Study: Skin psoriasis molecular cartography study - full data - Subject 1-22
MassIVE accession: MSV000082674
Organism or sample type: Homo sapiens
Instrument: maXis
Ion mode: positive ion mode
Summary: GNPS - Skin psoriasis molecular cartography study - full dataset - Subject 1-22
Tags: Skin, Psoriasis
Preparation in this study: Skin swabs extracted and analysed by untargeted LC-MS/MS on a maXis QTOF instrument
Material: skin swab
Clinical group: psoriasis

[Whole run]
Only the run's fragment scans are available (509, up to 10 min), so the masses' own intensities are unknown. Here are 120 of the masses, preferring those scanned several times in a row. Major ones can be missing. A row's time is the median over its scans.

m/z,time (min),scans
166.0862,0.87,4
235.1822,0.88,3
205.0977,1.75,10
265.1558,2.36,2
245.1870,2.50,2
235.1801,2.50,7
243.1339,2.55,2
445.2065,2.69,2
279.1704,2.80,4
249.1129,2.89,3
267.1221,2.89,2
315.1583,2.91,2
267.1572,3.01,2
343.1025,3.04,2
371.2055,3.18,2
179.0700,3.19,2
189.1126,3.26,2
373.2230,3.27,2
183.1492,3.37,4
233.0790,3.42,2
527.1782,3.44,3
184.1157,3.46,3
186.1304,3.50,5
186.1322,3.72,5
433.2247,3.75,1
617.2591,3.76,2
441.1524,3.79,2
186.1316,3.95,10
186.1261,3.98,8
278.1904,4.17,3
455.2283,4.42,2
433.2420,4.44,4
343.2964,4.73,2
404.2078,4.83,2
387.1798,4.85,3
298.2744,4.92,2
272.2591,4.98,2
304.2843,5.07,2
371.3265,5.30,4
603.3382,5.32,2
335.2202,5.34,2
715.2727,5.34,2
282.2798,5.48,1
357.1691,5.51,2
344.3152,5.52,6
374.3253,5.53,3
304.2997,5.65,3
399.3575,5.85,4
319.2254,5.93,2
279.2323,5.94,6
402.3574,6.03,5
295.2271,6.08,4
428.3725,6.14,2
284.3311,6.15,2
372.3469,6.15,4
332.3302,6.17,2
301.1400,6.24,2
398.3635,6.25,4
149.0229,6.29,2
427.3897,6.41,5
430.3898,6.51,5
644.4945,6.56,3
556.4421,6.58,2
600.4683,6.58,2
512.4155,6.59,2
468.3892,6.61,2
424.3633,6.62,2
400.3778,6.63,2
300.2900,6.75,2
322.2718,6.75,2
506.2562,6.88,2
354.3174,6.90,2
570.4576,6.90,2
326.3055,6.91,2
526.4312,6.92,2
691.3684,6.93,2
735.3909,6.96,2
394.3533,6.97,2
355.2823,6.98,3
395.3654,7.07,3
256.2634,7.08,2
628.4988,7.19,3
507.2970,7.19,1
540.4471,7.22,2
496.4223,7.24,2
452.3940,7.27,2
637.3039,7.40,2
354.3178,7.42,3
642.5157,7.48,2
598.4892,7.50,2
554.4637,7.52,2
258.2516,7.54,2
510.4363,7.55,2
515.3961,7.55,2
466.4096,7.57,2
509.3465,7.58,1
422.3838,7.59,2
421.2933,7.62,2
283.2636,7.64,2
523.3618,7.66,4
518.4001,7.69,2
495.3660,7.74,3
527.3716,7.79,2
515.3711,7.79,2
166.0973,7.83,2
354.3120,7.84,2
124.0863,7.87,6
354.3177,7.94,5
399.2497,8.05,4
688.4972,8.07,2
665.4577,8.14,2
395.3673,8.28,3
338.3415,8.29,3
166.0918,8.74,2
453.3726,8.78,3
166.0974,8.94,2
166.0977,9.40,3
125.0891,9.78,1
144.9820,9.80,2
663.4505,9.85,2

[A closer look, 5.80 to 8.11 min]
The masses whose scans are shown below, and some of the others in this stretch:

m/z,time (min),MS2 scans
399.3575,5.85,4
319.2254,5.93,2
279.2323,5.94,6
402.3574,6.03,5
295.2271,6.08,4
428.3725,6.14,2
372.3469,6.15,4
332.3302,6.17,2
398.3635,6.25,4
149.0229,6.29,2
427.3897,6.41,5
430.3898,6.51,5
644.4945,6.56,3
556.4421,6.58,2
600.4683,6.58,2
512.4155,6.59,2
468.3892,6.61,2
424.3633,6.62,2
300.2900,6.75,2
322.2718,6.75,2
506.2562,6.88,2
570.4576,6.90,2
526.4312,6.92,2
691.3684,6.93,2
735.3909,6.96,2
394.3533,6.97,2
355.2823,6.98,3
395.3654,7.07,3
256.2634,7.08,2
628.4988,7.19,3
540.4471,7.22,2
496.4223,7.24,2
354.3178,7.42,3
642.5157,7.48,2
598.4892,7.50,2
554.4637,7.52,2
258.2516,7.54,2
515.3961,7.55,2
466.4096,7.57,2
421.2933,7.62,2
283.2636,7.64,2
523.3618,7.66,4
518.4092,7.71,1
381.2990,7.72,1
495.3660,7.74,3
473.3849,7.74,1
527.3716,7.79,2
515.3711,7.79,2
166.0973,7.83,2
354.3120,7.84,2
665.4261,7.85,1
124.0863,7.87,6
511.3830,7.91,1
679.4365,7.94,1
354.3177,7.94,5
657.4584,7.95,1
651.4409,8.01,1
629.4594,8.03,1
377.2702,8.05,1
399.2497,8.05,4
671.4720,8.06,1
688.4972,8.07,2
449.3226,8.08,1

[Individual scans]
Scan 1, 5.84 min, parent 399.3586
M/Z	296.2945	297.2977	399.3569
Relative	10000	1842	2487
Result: Likely pendecamaine, CCCCCCCCCCCCCCCC(=O)NCCC[N+](C)(C)CC(=O)[O-] or a close isomer (C23H46N2O3, [M+H]+). Class: Carboxylic acids and derivatives.
Assigned peaks:
- 399.3569 C23H47N2O3+ (precursor)
- 296.2945 C19H38NO+

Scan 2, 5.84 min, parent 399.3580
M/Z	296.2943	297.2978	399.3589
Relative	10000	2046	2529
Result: Likely pendecamaine, CCCCCCCCCCCCCCCC(=O)NCCC[N+](C)(C)CC(=O)[O-] or a close isomer (C23H46N2O3, [M+H]+). Class: Carboxylic acids and derivatives.
Assigned peaks:
- 399.3589 C23H47N2O3+ (precursor)
- 296.2943 C19H38NO+

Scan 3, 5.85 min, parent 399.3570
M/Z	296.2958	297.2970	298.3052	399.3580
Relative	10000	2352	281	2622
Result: Likely pendecamaine, CCCCCCCCCCCCCCCC(=O)NCCC[N+](C)(C)CC(=O)[O-] or a close isomer (C23H46N2O3, [M+H]+). Class: Carboxylic acids and derivatives.
Assigned peaks:
- 399.3580 C23H47N2O3+ (precursor)
- 296.2958 C19H38NO+

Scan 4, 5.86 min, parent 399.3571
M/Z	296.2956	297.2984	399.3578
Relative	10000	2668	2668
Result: Likely pendecamaine, CCCCCCCCCCCCCCCC(=O)NCCC[N+](C)(C)CC(=O)[O-] or a close isomer (C23H46N2O3, [M+H]+).
Assigned peaks:
- 399.3578 C23H47N2O3+ (precursor)
- 296.2956 C19H38NO+

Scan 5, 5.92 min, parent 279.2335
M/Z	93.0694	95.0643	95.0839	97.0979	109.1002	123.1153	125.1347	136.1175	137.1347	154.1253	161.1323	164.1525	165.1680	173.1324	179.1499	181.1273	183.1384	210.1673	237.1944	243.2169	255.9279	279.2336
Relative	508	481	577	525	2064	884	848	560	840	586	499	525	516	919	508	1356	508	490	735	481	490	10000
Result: Ion formula probably C18H31O2+.

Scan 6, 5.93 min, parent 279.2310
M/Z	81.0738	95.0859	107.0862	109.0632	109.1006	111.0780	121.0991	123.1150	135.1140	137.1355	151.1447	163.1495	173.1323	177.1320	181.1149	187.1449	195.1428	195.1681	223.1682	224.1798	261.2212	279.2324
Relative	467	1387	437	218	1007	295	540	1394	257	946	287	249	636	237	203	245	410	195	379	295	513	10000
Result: Composition C18H31O2+; not identified further. This scan alone may not settle the call.

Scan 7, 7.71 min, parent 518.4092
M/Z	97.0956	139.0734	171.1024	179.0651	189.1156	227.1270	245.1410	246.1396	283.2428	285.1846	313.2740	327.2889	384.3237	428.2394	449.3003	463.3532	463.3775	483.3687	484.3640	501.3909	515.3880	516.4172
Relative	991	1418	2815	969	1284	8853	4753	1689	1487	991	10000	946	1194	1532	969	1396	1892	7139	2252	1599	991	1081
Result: Ion formula probably C28H56NO7+. This scan alone may not settle the call.
Assigned peaks:
- 484.3640 C27H50NO6+
- 483.3687 C28H51O6+
- 384.3237 C26H42NO+
- 327.2889 C20H39O3+
- 313.2740 C19H37O3+
- 283.2428 C21H31+
- 245.1410 C15H19NO2+•
- 227.1270 C12H19O4+
- 189.1156 C12H15NO+•
- 171.1024 C9H15O3+

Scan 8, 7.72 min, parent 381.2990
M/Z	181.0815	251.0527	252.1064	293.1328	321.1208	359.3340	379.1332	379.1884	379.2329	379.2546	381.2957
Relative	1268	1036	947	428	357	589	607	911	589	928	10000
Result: Composition C21H42NaO4+; not identified further. This ion alone may not settle the call.

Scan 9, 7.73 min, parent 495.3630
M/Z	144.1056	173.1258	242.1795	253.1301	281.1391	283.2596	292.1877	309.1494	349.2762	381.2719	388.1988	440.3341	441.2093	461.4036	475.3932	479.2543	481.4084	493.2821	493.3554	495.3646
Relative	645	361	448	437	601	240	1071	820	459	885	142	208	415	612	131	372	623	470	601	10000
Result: Ion formula probably C27H52NaO6+. This ion alone may not settle the call.

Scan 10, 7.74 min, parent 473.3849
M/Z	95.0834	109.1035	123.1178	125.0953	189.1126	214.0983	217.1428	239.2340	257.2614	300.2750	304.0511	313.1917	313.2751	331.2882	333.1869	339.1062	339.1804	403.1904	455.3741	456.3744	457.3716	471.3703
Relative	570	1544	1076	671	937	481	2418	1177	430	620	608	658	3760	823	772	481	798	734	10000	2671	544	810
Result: Ion formula probably C27H53O6+. This scan alone may not settle the call.
Assigned peaks:
- 455.3741 C27H51O5+
- 313.2751 C19H37O3+
- 217.1428 C11H21O4+
- 189.1126 C9H17O4+
- 125.0953 C8H13O+
- 123.1178 C9H15+

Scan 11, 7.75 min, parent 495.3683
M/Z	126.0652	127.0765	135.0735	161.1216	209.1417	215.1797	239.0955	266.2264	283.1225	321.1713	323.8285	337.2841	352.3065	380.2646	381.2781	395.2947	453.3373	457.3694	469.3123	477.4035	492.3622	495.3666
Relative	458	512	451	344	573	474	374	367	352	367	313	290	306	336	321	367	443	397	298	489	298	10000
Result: Ion formula probably C27H52NaO6+. This ion alone may not settle the call.

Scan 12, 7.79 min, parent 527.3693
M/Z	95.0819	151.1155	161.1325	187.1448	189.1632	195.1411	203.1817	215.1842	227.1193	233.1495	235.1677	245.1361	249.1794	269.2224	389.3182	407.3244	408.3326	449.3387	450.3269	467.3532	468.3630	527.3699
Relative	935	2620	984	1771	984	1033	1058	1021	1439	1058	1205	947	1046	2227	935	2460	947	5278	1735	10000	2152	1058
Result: Ion formula probably C33H51O5+. This scan alone may not settle the call.
Assigned peaks:
- 527.3699 C33H51O5+ (precursor)
- 468.3630 C31H48O3+•
- 467.3532 C31H47O3+
- 449.3387 C31H45O2+
- 389.3182 C29H41+
- 235.1677 C15H23O2+
- 189.1632 C14H21+
- 161.1325 C12H17+
Candidates, with the chance of each:
- COC(=O)C12CCC3(C)C(=CCC4C5(C)CCC(=O)C(C)(C)C5CCC43C)C1CC(C)(C)C(OC(C)=O)C2 as [M+H]+: 0.31
- COC(=O)C12CCC3(C)C(=CCC4C5(C)CCC(=O)C(C)(C)C5CCC43C)C1CC(C)(C)CC2OC(C)=O as [M+H]+: 0.04
- COC(=O)C12CCC(C)(C)CC1C1=CCC3C4(C)CCC(=O)C(C)(C)C4CCC3(C)C1(COC(C)=O)CC2 as [M+H]+: 0.03
- COC(=O)C12CCC(C)C(C)(O)C1C1=CCC3C4(C)CC(OC(C)=O)C(O)C(C)(C)C4CCC3(C)C1(C)CC2 as [M+H-H2O]+: 0.03
- something else: 0.59

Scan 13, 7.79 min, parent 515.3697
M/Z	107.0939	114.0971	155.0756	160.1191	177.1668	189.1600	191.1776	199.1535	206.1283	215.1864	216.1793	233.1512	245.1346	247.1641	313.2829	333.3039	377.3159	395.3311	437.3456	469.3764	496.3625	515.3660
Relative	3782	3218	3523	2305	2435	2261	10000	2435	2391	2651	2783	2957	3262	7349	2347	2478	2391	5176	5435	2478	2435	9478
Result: Formula: undetermined. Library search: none.

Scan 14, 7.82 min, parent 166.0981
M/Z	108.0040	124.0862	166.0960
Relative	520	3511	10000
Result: Likely formula C8H11N3O ([M+H]+, ion C8H12N3O+). Class: Organonitrogen compounds. This scan alone may not settle the call.
Assigned peaks:
- 166.0960 C8H12N3O+ (precursor)
- 124.0862 C6H10N3+

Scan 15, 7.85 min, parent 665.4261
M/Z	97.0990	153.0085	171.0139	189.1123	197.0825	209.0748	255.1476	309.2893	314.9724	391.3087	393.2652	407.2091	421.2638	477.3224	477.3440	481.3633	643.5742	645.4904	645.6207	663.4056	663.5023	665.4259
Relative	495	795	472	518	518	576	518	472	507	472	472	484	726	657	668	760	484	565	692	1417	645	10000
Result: Formula: undetermined. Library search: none.

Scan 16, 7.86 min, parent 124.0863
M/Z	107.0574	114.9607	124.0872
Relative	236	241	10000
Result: Ion formula probably C6H10N3+. This scan alone may not settle the call.

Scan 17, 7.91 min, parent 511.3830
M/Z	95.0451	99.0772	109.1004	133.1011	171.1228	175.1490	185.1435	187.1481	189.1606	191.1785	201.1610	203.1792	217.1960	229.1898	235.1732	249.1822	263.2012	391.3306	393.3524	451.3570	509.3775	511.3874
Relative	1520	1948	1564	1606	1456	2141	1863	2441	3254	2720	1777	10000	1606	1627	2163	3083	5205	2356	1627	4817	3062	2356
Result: Low-mass fragments fit 133.1011 C10H13+. Formula: undetermined. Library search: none.

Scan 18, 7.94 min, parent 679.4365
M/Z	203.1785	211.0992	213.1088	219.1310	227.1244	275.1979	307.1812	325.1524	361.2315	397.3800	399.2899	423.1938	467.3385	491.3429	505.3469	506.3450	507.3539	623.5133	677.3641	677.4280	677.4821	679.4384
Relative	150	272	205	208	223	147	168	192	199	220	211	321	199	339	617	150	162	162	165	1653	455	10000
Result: Composition C36H64NaO10+; not identified further. This scan alone may not settle the call.

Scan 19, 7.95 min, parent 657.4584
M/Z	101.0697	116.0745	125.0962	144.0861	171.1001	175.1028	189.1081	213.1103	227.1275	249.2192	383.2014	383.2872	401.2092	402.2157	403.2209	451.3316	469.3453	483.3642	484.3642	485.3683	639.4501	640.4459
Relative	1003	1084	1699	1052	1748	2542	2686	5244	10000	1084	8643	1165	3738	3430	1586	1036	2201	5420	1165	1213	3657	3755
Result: Composition C36H65O10+; not identified further. This scan alone may not settle the call. Some main peaks are unassigned, so the spectrum may be mixed.

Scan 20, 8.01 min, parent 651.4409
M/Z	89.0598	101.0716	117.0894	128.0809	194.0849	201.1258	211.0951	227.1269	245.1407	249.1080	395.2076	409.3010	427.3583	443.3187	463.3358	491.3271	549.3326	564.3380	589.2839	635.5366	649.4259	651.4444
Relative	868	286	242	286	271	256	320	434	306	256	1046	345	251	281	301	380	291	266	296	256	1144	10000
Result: Ion formula probably C35H64NaO9+. This ion alone may not settle the call.

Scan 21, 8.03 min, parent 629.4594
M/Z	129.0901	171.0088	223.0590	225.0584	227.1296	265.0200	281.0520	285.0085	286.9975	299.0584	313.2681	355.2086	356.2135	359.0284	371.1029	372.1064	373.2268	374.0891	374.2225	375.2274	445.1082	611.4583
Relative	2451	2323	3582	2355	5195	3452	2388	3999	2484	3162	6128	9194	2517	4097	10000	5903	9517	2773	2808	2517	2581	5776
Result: Formula: undetermined. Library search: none.

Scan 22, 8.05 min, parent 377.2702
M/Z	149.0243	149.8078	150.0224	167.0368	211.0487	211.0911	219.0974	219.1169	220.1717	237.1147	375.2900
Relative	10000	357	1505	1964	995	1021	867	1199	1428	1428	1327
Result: Likely formula C23H36O4 ([M+H]+, ion C23H37O4+). Class: Benzene and substituted derivatives. This scan alone may not settle the call.
Assigned peaks:
- 149.0243 C8H5O3+
Candidates for C23H36O4 [M+H]+, with the chance of each:
- 1-O-decyl 4-O-(3-methylbutyl) benzene-1,4-dicarboxylate, CCCCCCCCCCOC(=O)c1ccc(C(=O)OCCC(C)C)cc1: 0.07
- 4-O-decan-2-yl 1-O-pentyl benzene-1,4-dicarboxylate, CCCCCCCCC(C)OC(=O)c1ccc(C(=O)OCCCCC)cc1: 0.04
- 4-O-decyl 1-O-pentyl benzene-1,4-dicarboxylate, CCCCCCCCCCOC(=O)c1ccc(C(=O)OCCCCC)cc1: 0.03
- 2-O-decan-2-yl 1-O-pentyl benzene-1,2-dicarboxylate, CCCCCCCCC(C)OC(=O)c1ccccc1C(=O)OCCCCC: 0.03
- something else: 0.83

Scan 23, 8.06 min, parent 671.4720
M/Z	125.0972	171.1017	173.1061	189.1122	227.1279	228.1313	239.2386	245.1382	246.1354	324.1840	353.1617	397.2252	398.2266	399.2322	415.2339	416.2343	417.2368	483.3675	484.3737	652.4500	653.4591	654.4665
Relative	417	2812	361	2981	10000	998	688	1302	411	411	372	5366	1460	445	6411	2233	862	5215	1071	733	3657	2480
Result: Ion formula probably C37H67O10+.
Assigned peaks:
- 654.4665 C37H66O9+•
- 653.4591 C37H65O9+
- 483.3675 C28H51O6+
- 415.2339 C21H35O8+
- 245.1382 C12H21O5+
- 227.1279 C12H19O4+
- 189.1122 C9H17O4+
- 171.1017 C9H15O3+
- 125.0972 C8H13O+

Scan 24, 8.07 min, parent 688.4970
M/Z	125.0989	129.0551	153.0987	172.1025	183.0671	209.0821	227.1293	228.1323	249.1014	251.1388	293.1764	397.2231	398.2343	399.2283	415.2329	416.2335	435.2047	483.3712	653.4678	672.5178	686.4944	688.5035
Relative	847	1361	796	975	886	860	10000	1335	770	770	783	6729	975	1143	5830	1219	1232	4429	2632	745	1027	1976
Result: Ion formula probably C37H70NO10+.
Assigned peaks:
- 688.5035 C37H70NO10+ (precursor)
- 483.3712 C28H51O6+
- 415.2329 C21H35O8+
- 227.1293 C12H19O4+
- 209.0821 C11H13O4+
- 129.0551 C6H9O3+

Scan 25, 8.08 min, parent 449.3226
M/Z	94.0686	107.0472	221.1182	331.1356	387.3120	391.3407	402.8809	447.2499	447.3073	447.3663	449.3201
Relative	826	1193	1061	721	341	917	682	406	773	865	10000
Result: Ion formula probably C25H46NaO5+. This ion alone may not settle the call.

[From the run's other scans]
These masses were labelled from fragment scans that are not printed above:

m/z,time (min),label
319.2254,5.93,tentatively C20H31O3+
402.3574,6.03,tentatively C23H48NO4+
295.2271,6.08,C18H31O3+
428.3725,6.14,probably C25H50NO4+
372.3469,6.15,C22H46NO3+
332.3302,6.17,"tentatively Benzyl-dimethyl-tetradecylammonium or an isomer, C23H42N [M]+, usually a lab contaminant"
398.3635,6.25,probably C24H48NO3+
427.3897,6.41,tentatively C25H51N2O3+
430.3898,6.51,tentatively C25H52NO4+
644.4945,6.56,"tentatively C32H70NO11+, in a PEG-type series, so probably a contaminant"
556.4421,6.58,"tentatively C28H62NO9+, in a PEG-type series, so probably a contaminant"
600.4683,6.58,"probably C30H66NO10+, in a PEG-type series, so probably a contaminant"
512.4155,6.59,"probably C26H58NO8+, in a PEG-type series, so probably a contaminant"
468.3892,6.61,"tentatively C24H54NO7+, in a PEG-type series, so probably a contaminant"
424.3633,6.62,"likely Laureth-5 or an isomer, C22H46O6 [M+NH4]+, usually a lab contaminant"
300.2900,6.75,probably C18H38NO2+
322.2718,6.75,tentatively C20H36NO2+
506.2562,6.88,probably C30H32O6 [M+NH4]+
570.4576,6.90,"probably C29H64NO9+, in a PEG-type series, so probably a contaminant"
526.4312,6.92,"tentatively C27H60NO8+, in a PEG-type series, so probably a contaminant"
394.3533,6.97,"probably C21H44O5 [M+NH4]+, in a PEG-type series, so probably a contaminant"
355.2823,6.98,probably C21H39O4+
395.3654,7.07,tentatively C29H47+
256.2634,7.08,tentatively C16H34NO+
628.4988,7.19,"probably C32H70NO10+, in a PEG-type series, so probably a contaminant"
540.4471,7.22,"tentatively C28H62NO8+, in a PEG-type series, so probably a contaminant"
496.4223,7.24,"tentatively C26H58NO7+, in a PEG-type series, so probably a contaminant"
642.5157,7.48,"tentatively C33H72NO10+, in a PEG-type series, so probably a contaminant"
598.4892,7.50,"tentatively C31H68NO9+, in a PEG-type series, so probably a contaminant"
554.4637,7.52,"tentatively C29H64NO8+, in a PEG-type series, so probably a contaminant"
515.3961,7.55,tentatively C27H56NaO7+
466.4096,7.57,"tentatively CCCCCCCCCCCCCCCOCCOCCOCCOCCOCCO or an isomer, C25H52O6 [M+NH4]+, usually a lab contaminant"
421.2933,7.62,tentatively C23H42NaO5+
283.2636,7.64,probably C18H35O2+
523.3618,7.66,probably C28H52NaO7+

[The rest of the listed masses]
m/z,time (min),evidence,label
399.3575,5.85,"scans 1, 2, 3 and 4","likely pendecamaine or an isomer, C23H46N2O3 [M+H]+, usually a lab contaminant"
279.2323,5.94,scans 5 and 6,tentatively C18H31O2+
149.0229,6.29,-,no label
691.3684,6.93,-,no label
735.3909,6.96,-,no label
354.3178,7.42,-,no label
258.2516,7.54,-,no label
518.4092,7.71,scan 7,tentatively C28H56NO7+
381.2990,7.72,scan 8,probably C21H42NaO4+
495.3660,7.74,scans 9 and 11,tentatively C27H52NaO6+
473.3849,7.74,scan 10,tentatively C27H53O6+
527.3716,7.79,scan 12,tentatively C33H51O5+
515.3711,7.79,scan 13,no label
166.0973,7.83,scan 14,probably C8H11N3O [M+H]+
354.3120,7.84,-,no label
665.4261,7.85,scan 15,no label
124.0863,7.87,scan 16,tentatively C6H10N3+
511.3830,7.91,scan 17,no label
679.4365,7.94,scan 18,probably C36H64NaO10+
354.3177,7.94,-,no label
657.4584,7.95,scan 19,probably C36H65O10+ (the spectrum may be mixed)
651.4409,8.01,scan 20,tentatively C35H64NaO9+
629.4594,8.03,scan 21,no label
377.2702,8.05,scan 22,probably C23H36O4 [M+H]+
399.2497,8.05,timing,probably [M+Na]+ of the molecule that gives 377.2702 (C23H36O4)
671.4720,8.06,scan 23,tentatively C37H67O10+
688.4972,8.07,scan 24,tentatively C37H70NO10+
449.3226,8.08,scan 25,tentatively C25H46NaO5+

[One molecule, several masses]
- At 8.05 min, 2 masses probably come from one molecule, C23H36O4: 377.2702 [M+H]+ and 399.2497 [M+Na]+.